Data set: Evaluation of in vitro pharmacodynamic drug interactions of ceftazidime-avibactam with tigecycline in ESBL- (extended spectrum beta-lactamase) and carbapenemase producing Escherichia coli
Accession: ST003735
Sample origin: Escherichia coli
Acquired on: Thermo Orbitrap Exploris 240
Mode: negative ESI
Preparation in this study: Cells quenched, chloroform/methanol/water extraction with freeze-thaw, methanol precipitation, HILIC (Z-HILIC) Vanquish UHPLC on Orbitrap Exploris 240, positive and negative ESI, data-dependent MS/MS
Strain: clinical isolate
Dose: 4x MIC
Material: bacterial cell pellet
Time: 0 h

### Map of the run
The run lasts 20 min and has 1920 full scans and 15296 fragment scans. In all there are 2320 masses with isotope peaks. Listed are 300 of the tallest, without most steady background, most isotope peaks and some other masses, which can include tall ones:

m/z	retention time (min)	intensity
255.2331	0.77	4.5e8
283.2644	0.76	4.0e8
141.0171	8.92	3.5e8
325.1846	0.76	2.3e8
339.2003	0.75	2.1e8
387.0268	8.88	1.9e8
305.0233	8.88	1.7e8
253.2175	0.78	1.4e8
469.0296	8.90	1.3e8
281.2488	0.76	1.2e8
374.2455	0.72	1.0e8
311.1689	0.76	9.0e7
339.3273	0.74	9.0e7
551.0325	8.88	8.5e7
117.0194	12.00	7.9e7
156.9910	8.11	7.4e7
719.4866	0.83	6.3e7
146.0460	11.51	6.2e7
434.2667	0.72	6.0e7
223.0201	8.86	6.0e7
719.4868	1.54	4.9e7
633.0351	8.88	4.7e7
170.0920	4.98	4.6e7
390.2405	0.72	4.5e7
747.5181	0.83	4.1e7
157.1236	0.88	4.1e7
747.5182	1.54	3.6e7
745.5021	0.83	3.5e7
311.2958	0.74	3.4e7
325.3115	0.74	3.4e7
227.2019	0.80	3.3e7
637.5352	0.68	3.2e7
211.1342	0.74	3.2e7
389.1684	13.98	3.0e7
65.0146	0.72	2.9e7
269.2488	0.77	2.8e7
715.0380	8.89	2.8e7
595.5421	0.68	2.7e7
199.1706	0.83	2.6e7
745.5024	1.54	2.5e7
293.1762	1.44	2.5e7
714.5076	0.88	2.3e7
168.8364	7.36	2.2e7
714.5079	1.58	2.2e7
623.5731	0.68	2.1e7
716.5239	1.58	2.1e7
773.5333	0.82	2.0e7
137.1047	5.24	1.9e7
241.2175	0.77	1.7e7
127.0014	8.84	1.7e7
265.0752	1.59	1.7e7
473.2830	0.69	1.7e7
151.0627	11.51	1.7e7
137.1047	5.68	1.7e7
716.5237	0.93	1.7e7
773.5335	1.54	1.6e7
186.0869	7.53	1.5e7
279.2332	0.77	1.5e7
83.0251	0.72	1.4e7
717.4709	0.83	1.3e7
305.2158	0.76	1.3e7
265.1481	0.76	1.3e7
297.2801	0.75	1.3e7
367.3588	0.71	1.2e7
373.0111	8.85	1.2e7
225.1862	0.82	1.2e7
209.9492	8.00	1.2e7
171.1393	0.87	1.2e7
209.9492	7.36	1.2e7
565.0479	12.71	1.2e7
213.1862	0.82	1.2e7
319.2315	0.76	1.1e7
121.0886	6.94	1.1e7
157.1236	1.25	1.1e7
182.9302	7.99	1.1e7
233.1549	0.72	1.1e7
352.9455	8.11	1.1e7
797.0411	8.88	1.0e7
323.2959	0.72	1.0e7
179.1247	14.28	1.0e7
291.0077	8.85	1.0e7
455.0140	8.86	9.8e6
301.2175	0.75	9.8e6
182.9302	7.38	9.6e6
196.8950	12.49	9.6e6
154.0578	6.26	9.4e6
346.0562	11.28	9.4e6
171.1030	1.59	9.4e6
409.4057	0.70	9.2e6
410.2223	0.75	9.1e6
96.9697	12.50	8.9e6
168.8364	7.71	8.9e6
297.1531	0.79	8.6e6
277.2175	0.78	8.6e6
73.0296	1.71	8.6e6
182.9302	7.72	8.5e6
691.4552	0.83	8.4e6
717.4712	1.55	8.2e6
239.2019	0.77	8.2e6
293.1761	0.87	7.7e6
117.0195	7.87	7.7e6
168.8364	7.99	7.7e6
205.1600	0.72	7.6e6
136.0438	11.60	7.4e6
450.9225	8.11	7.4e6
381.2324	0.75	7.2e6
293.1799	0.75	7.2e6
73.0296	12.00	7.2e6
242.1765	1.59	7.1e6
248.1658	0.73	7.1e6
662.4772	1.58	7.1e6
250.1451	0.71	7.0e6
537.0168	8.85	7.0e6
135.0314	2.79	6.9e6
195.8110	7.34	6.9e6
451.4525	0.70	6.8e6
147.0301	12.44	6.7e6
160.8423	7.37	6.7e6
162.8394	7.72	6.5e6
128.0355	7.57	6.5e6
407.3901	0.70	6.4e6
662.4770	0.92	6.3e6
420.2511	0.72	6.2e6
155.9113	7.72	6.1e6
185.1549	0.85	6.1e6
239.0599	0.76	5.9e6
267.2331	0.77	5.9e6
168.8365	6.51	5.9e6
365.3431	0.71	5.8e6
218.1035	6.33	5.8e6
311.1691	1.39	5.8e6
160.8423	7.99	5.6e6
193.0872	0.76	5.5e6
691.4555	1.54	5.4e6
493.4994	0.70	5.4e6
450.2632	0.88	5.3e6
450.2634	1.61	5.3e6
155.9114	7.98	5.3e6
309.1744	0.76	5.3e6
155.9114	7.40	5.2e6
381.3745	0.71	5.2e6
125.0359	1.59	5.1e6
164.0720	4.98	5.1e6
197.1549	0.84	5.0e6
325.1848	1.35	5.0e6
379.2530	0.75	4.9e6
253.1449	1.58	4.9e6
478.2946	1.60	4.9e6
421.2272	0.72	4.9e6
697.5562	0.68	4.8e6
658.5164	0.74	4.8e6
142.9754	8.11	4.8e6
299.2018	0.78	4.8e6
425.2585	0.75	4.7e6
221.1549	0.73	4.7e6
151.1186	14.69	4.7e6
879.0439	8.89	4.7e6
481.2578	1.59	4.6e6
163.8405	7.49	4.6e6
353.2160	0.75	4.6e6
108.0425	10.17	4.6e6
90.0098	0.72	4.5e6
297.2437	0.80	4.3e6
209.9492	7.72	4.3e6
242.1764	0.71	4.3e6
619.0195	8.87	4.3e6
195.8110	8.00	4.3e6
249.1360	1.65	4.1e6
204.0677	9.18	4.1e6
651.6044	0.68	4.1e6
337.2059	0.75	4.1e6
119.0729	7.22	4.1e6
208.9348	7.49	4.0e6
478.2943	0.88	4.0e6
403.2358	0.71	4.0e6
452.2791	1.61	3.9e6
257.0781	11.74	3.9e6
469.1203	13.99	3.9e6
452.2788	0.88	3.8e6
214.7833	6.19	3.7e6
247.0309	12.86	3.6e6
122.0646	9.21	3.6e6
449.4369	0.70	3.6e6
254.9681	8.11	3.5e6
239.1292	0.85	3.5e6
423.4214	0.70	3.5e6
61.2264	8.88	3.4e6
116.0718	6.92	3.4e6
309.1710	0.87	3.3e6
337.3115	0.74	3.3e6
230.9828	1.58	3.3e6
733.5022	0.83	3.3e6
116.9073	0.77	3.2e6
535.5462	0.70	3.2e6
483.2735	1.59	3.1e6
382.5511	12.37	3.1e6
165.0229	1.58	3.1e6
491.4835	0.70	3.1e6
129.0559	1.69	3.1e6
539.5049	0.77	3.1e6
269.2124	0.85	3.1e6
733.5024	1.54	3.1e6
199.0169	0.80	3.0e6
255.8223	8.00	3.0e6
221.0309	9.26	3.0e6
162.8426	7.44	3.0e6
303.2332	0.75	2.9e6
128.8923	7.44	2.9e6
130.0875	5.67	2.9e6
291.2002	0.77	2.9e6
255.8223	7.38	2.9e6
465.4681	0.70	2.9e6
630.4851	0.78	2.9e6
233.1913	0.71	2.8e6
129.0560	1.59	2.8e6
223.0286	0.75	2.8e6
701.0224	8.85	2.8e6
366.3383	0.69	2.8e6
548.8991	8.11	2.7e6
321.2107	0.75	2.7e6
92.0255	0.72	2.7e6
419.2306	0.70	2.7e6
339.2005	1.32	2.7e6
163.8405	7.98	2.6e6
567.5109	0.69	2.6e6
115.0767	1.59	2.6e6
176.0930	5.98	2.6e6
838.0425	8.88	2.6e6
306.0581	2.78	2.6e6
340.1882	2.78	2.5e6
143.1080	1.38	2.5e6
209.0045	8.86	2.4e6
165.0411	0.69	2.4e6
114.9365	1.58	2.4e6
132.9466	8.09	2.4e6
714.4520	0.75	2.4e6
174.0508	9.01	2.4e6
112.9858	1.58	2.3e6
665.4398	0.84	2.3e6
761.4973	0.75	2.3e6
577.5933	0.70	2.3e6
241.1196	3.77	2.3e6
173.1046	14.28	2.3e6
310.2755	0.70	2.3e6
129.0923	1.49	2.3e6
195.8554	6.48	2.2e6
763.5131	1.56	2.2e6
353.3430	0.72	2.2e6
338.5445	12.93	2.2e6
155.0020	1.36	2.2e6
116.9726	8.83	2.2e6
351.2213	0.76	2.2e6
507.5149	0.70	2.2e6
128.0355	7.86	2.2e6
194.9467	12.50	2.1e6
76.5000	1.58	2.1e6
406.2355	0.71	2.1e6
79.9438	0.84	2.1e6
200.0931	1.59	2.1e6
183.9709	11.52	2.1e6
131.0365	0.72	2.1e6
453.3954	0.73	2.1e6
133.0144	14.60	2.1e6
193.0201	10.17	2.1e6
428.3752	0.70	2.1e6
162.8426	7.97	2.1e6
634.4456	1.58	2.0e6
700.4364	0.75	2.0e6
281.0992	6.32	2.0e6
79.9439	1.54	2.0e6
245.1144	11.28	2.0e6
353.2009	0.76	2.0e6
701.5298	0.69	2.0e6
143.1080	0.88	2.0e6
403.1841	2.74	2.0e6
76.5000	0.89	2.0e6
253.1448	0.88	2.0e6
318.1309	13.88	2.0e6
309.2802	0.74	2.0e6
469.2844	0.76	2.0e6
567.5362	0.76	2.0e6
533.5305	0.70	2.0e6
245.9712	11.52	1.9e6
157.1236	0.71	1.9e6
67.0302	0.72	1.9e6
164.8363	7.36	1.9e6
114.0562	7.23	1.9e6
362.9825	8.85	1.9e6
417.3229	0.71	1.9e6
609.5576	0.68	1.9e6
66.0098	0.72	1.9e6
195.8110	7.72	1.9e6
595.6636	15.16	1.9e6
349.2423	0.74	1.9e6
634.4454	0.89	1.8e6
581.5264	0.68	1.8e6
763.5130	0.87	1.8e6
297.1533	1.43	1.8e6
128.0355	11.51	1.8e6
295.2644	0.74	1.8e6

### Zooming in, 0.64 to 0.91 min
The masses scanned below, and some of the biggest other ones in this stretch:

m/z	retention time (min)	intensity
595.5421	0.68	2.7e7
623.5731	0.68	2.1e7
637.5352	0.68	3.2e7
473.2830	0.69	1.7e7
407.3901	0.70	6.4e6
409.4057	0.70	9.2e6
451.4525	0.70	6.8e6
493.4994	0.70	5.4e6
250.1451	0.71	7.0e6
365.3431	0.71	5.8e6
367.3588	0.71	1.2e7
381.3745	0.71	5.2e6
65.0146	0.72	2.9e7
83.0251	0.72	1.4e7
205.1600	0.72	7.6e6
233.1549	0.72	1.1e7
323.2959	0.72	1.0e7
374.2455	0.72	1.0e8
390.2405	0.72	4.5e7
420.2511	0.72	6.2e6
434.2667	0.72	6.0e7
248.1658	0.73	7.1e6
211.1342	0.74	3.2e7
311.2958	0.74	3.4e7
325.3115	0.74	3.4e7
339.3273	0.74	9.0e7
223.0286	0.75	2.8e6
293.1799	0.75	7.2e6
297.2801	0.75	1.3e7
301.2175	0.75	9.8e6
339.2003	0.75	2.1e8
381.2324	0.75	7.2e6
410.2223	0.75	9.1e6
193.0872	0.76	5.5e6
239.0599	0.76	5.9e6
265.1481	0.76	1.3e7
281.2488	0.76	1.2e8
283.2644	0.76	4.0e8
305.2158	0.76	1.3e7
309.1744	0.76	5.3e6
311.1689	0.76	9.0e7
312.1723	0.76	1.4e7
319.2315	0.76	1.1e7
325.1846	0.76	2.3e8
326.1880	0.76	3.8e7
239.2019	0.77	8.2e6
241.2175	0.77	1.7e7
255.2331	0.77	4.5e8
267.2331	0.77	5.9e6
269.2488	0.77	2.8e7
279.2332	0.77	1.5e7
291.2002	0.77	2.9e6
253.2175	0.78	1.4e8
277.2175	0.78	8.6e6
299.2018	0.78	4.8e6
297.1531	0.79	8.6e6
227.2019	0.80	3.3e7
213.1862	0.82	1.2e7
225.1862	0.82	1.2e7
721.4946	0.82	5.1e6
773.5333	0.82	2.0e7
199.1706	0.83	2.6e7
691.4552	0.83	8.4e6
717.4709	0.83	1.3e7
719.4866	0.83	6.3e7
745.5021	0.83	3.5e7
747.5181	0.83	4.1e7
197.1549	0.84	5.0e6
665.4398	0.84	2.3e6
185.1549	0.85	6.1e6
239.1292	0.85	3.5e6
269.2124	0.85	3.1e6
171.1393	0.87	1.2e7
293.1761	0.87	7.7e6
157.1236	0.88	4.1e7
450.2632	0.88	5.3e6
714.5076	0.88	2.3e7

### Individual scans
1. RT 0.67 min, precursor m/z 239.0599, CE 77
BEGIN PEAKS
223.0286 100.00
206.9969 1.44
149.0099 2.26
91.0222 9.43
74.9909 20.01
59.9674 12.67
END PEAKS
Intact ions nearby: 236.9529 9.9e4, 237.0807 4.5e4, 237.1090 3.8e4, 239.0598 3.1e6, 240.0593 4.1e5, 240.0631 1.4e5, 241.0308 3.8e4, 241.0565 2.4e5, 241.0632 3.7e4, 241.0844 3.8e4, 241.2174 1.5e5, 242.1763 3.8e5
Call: Level 4: C8H16O6S | [M-H]-.

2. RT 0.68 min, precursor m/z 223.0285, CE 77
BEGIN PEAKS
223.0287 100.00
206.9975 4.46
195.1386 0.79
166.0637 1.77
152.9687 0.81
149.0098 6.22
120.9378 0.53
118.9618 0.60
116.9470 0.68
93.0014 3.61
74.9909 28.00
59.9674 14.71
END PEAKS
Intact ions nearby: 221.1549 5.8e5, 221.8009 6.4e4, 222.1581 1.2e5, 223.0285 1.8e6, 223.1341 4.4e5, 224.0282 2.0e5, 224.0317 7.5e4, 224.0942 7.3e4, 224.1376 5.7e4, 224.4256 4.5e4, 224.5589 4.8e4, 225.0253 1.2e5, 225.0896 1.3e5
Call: Appears at about the same time as scan 1, which has this ion among its fragments, so it may be a piece formed before the scan. Going by this scan only: Level 4: C7H11O6S-.

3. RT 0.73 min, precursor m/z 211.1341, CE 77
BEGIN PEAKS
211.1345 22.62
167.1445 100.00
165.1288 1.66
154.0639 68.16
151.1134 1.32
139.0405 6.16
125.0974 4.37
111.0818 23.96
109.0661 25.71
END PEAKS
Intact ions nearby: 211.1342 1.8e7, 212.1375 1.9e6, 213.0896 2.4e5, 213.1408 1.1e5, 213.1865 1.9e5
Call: Likely formula C12H20O3 ([M-H]-, ion C12H19O3-).
Possible structures for C12H20O3 [M-H]- (probability): 0.06 2-tert-butyl-5,5-dimethyl-4-oxohex-2-enoic acid, CC(C)(C)C(=O)C=C(C(=O)O)C(C)(C)C; 0.06 3,3-bis(2-methylpropyl)oxolane-2,5-dione, CC(C)CC1(CC(C)C)CC(=O)OC1=O; 0.06 3,5-ditert-butyl-5-hydroxyfuran-2-one, CC(C)(C)C1=CC(O)(C(C)(C)C)OC1=O; 0.03 3,4-ditert-butyloxolane-2,5-dione, CC(C)(C)C1C(=O)OC(=O)C1C(C)(C)C; 0.79 not listed

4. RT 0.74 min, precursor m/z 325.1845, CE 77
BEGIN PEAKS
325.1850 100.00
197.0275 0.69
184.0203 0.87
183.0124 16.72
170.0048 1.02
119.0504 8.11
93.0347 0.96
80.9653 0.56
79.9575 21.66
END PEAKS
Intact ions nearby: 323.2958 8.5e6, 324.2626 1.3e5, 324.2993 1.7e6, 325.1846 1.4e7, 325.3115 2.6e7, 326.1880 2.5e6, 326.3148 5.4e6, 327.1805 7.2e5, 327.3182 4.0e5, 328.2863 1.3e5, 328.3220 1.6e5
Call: Likely formula C18H30O3S ([M-H]-, ion C18H29O3S-). Class: Benzene and substituted derivatives.
Possible structures for C18H30O3S [M-H]- (probability): 0.14 4-dodecan-3-ylbenzenesulfonic acid, CCCCCCCCCC(CC)c1ccc(S(=O)(=O)O)cc1; 0.05 2-dodecan-3-ylbenzenesulfonic acid, CCCCCCCCCC(CC)c1ccccc1S(=O)(=O)O; 0.05 4-dodecan-2-ylbenzenesulfonic acid, CCCCCCCCCCC(C)c1ccc(S(=O)(=O)O)cc1; 0.76 not listed

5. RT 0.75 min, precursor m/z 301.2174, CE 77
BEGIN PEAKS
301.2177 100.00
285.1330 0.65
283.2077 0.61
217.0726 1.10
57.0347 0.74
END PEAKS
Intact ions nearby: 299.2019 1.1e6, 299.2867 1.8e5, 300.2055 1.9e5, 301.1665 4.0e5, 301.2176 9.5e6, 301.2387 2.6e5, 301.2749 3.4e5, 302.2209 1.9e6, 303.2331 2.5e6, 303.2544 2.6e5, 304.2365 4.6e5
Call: Mass differences fit H2O to 283.2077. Likely formula C20H30O2 ([M-H]-, ion C20H29O2-).

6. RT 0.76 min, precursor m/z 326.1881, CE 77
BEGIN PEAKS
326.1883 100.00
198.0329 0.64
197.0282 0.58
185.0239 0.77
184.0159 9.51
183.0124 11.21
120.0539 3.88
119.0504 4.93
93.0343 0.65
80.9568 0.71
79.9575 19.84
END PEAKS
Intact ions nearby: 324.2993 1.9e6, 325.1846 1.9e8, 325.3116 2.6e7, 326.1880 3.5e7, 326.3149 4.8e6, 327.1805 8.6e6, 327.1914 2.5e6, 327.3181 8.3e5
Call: Likely formula C18H30O3S ([M-H]-, ion C18H29O3S-). Class: Benzene and substituted derivatives. The selected precursor is its M+1 isotope peak.

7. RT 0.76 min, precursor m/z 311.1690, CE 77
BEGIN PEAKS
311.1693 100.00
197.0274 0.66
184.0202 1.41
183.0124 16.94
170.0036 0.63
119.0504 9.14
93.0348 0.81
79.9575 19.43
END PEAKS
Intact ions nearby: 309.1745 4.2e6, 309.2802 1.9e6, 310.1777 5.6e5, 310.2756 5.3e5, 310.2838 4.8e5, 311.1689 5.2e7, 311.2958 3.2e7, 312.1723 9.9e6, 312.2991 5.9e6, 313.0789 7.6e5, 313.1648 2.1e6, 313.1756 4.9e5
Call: Likely formula C17H28O3S ([M-H]-, ion C17H27O3S-).
Possible structures for C17H28O3S [M-H]- (probability): 0.14 4-undecan-3-ylbenzenesulfonic acid, CCCCCCCCC(CC)c1ccc(S(=O)(=O)O)cc1; 0.08 4-undecan-2-ylbenzenesulfonic acid, CCCCCCCCCC(C)c1ccc(S(=O)(=O)O)cc1; 0.78 not listed

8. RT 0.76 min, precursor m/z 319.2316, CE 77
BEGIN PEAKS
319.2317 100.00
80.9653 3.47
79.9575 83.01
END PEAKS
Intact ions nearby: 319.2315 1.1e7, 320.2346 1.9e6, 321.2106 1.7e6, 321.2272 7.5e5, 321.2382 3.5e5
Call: Likely formula C17H36O3S ([M-H]-, ion C17H35O3S-).
Possible structures for C17H36O3S [M-H]- (probability): 0.10 heptadecane-1-sulfonic acid, CCCCCCCCCCCCCCCCCS(=O)(=O)O; 0.90 not listed

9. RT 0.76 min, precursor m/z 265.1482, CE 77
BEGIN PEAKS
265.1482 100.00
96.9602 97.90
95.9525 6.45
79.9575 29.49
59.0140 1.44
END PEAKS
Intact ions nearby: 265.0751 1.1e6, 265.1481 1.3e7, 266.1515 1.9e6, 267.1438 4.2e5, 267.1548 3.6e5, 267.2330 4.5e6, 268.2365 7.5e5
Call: [M-H]- of C12H26O4S: Dodecyl sulfate, CCCCCCCCCCCCOS(=O)(=O)O, or an isomer much like it. Class: Organic sulfuric acids and derivatives.

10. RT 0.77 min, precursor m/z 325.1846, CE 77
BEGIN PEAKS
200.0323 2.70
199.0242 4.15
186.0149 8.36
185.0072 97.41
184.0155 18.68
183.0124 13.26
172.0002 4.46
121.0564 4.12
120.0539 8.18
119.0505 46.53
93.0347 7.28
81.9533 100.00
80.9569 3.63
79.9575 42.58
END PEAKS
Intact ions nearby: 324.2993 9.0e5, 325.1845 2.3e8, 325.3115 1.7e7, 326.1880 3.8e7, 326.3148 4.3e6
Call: Likely formula C18H30O3S ([M-H]-, ion C18H29O3S-). Some main peaks are unassigned, so the spectrum may be mixed.

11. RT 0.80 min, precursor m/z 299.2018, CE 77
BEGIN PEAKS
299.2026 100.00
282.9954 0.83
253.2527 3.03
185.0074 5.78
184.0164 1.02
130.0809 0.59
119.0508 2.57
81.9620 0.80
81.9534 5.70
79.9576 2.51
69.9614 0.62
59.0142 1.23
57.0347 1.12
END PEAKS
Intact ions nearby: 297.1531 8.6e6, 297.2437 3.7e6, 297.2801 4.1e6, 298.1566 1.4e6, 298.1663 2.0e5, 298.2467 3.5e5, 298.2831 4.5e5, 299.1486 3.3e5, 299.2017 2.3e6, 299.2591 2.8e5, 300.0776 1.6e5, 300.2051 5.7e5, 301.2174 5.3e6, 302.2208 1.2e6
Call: No formula scored well. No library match.

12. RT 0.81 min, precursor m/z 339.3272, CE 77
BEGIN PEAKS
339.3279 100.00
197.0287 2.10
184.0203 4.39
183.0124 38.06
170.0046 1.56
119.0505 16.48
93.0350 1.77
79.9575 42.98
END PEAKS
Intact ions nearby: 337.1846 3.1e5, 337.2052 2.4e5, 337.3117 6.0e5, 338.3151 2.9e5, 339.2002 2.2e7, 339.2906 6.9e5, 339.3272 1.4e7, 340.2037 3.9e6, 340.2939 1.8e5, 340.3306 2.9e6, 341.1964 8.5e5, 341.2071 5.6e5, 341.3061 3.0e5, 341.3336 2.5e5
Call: Best ion formula, uncertain: C22H43O2-. The spectrum may be mixed.

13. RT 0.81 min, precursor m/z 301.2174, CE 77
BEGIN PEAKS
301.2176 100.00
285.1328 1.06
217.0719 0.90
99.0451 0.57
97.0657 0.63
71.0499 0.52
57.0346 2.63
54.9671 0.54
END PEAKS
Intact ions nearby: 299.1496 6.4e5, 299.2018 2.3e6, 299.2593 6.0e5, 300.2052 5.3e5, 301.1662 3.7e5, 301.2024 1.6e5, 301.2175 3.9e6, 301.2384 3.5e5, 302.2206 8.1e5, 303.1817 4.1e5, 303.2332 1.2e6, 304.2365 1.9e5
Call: [M-H]- of C20H30O2; best candidate, uncertain: (5xi,9xi,13alpha)-Pimara-7,15-dien-18-oic acid, C=CC1(C)CCC2C(=CCC3C(C)(C(=O)O)CCCC23C)C1. Class: Prenol lipids.
Possible structures for C20H30O2 [M-H]- (probability): 0.61 (5xi,9xi,13alpha)-Pimara-7,15-dien-18-oic acid, C=CC1(C)CCC2C(=CCC3C(C)(C(=O)O)CCCC23C)C1; 0.39 not listed

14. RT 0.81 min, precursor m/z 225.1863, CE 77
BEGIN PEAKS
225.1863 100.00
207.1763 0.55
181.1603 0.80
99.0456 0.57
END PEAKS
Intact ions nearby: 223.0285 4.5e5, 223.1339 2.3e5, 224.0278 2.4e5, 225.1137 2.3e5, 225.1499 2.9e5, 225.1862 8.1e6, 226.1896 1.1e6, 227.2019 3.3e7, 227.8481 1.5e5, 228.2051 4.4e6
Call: The ion is C14H25O2-. Possibly formed in the source.

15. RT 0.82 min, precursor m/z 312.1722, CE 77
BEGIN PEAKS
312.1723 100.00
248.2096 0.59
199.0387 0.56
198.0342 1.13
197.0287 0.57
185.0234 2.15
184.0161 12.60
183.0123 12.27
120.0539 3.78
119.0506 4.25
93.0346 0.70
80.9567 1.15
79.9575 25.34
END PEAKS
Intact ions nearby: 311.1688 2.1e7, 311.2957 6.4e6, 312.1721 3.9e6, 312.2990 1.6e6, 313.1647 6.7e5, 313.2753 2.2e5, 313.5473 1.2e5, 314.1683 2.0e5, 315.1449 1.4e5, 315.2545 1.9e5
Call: Likely formula C17H28O3S ([M-H]-, ion C17H27O3S-). Class: Benzene and substituted derivatives. The selected precursor is its M+1 isotope peak.

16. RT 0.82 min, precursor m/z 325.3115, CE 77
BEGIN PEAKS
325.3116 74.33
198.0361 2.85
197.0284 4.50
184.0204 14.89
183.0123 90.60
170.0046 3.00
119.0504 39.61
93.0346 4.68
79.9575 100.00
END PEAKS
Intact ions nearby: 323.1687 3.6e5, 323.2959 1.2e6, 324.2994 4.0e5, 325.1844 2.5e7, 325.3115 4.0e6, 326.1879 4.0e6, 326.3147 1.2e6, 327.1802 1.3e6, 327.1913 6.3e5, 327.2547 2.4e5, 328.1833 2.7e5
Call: Best ion formula, uncertain: C21H41O2-. The spectrum may be mixed.

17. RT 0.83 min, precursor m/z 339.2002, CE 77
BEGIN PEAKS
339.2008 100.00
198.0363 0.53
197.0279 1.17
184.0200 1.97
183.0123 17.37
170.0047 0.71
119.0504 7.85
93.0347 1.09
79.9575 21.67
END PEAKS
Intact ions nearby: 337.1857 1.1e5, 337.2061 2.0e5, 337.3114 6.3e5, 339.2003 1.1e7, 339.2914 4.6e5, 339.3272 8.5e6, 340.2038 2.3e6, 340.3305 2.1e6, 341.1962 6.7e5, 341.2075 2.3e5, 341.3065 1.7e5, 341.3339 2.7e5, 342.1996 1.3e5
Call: Reads as calcium adduct ion (CaC13H35N2O3S-).

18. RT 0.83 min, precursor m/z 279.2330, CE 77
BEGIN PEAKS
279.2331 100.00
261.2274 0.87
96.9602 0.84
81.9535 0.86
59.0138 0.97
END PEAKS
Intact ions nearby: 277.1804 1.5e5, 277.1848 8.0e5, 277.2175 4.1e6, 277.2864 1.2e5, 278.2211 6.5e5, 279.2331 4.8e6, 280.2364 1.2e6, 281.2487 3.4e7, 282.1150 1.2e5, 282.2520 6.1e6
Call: Likely formula C18H32O2 ([M-H]-, ion C18H31O2-).

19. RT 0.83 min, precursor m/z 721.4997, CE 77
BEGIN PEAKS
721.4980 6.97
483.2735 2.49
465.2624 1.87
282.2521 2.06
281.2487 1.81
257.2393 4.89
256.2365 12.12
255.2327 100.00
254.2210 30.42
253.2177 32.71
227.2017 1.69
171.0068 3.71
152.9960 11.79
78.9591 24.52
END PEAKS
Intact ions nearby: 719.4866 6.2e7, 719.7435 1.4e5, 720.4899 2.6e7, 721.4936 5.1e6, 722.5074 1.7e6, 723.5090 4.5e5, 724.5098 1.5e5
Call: Level 3: PG 16:0_16:0 | C38H75O10P | [M-H]-. Branching and the place of the chain on the backbone are not determined.

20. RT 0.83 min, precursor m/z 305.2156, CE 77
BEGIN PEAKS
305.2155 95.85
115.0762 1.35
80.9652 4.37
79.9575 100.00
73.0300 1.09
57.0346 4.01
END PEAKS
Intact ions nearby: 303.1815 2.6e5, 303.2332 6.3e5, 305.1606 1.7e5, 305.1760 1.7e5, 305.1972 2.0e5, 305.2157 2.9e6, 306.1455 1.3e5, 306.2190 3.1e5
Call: [M-H]- of C16H34O3S; probably 1-Hexadecanesulfonic acid, CCCCCCCCCCCCCCCCS(=O)(=O)O or a near isomer. Class: Organic sulfonic acids and derivatives.

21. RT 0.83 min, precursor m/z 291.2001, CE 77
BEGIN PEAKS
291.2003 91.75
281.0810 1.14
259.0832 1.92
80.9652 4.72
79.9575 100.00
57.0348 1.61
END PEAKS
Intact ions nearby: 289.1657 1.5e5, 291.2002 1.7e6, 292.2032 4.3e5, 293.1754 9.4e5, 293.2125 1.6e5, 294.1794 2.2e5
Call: Likely formula C15H32O3S ([M-H]-, ion C15H31O3S-). Class: Organic sulfonic acids and derivatives.

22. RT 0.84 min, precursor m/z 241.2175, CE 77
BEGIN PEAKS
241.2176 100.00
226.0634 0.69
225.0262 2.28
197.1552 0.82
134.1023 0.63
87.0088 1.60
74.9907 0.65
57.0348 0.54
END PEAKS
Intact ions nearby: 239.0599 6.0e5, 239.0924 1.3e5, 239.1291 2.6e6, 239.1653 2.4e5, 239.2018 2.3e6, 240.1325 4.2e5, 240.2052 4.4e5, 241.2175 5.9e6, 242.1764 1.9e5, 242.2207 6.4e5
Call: Best ion formula, uncertain: C15H29O2-. A better scan would help confirm this.

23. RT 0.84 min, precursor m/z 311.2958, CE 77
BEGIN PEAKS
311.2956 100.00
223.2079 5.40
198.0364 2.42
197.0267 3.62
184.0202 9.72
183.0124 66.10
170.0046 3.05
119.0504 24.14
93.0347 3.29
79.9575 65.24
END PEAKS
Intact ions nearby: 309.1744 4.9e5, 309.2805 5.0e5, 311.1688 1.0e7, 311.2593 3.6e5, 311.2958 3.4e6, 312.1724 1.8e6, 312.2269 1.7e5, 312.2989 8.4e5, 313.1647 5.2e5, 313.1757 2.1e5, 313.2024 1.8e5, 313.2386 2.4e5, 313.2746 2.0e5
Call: Likely formula C20H40O2 ([M-H]-, ion C20H39O2-). The spectrum may be mixed.

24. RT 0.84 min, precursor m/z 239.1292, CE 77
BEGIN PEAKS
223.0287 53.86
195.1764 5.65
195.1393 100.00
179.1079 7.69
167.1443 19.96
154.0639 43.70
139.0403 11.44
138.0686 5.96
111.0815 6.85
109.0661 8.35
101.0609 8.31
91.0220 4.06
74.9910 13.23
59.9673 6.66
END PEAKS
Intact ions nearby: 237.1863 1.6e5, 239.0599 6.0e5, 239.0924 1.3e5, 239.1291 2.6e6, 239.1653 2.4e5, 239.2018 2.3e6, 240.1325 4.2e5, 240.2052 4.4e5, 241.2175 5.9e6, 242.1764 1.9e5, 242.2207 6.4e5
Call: Likely formula C13H20O4 ([M-H]-, ion C13H19O4-).
Possible structures for C13H20O4 [M-H]- (probability): 0.20 CC(C)CC(=O)C1=C(O)C(CC(C)C)OC1=O; 0.80 not listed

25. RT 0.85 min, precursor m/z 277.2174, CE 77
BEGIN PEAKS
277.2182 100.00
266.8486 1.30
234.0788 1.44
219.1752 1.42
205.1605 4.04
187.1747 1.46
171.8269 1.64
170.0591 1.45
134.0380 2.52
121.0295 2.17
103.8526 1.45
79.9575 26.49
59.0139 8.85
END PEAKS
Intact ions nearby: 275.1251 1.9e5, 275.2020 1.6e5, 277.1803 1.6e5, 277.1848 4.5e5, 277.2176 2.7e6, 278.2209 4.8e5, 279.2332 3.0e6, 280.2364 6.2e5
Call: Likely formula C18H30O2 ([M-H]-, ion C18H29O2-).

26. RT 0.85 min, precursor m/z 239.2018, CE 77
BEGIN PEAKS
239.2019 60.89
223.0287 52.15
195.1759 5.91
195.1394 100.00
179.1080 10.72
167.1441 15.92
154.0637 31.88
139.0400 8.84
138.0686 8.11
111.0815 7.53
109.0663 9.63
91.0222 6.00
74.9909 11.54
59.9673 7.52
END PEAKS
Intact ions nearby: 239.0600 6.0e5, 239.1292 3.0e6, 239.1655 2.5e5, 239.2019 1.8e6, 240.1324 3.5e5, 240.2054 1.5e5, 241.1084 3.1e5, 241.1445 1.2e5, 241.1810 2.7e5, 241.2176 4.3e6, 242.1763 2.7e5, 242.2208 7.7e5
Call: No formula scored well. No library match. The spectrum may be mixed.

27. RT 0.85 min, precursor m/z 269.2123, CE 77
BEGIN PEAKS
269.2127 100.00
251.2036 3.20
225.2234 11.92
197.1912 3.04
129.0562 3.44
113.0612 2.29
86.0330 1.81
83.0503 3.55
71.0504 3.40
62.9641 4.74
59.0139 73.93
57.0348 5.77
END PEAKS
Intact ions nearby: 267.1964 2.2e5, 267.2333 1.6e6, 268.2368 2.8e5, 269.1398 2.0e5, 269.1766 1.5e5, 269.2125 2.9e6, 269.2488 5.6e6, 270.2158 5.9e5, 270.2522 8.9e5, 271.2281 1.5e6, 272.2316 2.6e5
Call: The ion is C16H29O3-. Possibly formed in the source.

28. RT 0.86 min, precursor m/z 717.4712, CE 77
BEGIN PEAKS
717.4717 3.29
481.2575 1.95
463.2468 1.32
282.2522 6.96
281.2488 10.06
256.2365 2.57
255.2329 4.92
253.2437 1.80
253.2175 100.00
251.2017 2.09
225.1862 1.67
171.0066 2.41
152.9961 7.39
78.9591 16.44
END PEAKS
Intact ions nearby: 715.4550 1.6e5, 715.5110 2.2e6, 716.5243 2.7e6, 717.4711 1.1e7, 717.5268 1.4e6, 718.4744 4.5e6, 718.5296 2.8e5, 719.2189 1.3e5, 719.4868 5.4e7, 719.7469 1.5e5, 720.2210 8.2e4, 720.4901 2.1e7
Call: The fragments point to phosphatidylglycerol (or its isomer BMP): PG 16:1_16:1, C38H71O10P, [M-H]-.

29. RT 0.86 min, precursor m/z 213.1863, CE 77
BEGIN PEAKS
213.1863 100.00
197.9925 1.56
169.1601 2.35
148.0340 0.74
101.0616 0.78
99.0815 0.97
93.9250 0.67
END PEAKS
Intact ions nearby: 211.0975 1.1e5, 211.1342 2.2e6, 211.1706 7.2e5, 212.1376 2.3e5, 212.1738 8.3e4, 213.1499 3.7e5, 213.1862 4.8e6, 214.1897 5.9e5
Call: Likely formula C13H26O2 ([M-H]-, ion C13H25O2-). Class: Fatty Acyls.

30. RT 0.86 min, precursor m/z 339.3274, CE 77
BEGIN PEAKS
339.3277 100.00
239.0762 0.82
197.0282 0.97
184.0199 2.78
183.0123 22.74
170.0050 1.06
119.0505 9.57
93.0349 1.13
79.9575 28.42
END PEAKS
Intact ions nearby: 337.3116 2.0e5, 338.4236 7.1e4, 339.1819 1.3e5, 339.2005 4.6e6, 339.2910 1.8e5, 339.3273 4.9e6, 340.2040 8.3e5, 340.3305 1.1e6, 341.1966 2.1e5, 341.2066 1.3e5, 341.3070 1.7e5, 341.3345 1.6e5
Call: Best ion formula, uncertain: C22H43O2-. The spectrum may be mixed.

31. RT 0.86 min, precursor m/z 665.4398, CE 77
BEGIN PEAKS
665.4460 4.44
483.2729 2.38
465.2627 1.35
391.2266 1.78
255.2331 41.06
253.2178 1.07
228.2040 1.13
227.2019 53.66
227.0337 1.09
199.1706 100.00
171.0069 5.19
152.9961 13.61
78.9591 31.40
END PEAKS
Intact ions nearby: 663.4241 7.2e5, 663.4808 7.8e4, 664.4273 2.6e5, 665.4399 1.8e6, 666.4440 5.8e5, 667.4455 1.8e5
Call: phosphatidylglycerol (or its isomer BMP); PG 28:0; C34H67O10P; [M-H]-. Sum composition; the individual chains are not resolved.

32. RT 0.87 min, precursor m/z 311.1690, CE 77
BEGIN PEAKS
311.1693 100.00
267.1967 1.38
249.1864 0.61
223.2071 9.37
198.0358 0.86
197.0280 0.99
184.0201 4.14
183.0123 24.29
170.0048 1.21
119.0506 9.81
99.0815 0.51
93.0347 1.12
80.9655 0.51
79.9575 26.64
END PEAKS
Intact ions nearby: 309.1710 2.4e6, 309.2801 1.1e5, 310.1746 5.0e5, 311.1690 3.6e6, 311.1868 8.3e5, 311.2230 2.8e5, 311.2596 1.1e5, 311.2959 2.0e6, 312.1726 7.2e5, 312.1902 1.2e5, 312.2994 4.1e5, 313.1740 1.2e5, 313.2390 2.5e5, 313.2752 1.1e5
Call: Likely formula C17H28O3S ([M-H]-, ion C17H27O3S-). Class: Benzene and substituted derivatives.
Possible structures for C17H28O3S [M-H]- (probability): 0.08 4-undecan-3-ylbenzenesulfonic acid, CCCCCCCCC(CC)c1ccc(S(=O)(=O)O)cc1; 0.08 4-undecan-2-ylbenzenesulfonic acid, CCCCCCCCCC(C)c1ccc(S(=O)(=O)O)cc1; 0.84 not listed

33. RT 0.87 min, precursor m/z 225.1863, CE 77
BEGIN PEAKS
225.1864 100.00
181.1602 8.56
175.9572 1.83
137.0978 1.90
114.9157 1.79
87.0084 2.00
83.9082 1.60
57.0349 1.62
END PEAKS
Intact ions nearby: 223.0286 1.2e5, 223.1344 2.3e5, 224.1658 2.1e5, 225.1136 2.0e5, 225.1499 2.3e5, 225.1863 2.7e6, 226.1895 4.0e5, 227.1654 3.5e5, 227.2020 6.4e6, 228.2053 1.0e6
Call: The ion is C14H25O2-. Possibly formed in the source.

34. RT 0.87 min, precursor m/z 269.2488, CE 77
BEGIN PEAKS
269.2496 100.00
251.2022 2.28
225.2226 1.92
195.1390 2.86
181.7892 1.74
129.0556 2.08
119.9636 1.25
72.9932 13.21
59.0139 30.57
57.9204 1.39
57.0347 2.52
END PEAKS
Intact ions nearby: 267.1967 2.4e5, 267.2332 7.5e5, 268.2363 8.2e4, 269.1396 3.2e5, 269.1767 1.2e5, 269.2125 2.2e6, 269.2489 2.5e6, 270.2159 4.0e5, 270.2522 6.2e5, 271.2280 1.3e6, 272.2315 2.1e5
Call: The ion is C17H33O2-. Possibly formed in the source.

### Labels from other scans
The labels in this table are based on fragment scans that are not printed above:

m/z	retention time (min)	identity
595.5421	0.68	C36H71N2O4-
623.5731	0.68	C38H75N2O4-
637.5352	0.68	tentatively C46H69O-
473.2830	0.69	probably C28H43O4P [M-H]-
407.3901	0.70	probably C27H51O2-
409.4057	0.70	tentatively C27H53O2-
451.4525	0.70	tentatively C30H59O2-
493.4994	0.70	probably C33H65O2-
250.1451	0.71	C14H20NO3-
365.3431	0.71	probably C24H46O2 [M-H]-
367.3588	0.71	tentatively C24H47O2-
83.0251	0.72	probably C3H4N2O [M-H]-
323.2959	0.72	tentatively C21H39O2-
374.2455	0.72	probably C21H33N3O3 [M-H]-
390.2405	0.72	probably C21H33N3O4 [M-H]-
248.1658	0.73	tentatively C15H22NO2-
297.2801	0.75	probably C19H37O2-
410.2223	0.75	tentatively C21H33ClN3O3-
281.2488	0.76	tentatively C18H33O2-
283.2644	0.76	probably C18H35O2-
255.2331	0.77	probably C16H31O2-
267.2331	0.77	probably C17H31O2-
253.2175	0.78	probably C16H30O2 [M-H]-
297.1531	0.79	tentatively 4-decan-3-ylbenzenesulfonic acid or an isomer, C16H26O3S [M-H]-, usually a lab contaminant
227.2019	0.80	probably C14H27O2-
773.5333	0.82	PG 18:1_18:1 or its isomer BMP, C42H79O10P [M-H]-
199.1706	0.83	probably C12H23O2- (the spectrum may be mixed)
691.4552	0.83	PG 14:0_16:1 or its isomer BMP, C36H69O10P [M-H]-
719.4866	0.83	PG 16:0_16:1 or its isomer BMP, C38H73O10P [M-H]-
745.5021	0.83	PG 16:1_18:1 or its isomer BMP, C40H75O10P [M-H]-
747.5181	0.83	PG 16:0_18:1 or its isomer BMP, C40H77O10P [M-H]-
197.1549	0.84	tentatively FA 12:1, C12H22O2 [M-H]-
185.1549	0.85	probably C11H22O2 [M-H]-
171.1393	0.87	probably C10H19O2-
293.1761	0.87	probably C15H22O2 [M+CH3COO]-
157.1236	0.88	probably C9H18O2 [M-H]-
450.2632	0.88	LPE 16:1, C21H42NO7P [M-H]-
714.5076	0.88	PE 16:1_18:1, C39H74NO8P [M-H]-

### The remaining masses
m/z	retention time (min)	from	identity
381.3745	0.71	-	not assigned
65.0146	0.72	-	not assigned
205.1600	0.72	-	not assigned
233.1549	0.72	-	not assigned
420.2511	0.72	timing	probably [M+HCOO]- of the molecule that gives 374.2455 (C21H33N3O3)
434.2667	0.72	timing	probably [M+CH3COO]- of the molecule that gives 374.2455 (C21H33N3O3)
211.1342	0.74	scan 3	probably C12H20O3 [M-H]-
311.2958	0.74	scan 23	probably C20H40O2 [M-H]- (the spectrum may be mixed)
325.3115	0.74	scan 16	tentatively C21H41O2- (the spectrum may be mixed)
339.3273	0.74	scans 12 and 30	tentatively C22H43O2- (the spectrum may be mixed)
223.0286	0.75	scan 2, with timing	C7H11O6S-, probably an in-source fragment of the molecule that gives 239.0599 (C8H16O6S)
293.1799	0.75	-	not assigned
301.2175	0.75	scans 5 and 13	tentatively (5xi,9xi,13alpha)-Pimara-7,15-dien-18-oic acid, C20H30O2 [M-H]-
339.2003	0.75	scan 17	probably a calcium adduct ion
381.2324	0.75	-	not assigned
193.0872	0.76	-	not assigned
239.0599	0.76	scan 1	probably C8H16O6S [M-H]-
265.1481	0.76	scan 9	Dodecyl sulfate or an isomer, C12H26O4S [M-H]-, usually a lab contaminant
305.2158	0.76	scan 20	likely 1-Hexadecanesulfonic acid or an isomer, C16H34O3S [M-H]-, usually a lab contaminant
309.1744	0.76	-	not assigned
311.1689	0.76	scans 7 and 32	probably C17H28O3S [M-H]-
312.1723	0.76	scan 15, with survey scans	probably an isotope peak of 311.1689
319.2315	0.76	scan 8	probably C17H36O3S [M-H]-
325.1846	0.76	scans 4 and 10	probably C18H30O3S [M-H]-
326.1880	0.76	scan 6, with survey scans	probably an isotope peak of 325.1846
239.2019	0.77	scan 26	not assigned
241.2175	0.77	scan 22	tentatively C15H29O2-
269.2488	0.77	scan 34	C17H33O2-
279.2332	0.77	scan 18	probably C18H32O2 [M-H]-
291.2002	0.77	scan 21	probably C15H32O3S [M-H]-
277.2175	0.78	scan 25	probably C18H30O2 [M-H]-
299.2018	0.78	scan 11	not assigned
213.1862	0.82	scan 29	probably C13H26O2 [M-H]-
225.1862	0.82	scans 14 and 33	C14H25O2-
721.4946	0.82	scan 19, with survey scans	probably an isotope peak of 719.4866, and not the ion that its scan alone suggests
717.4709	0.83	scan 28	PG 16:1_16:1 or its isomer BMP, C38H71O10P [M-H]-
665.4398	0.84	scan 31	PG 28:0 or its isomer BMP, C34H67O10P [M-H]-
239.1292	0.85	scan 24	probably C13H20O4 [M-H]-
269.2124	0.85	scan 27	C16H29O3-

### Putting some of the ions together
- At 0.72 min, 3 masses probably come from one molecule, C21H33N3O3: 374.2455 [M-H]-, 420.2511 [M+HCOO]- and 434.2667 [M+CH3COO]-.
- At 0.76 min, 2 masses probably come from one molecule, C8H16O6S: 239.0599 [M-H]- and 223.0286 fragment.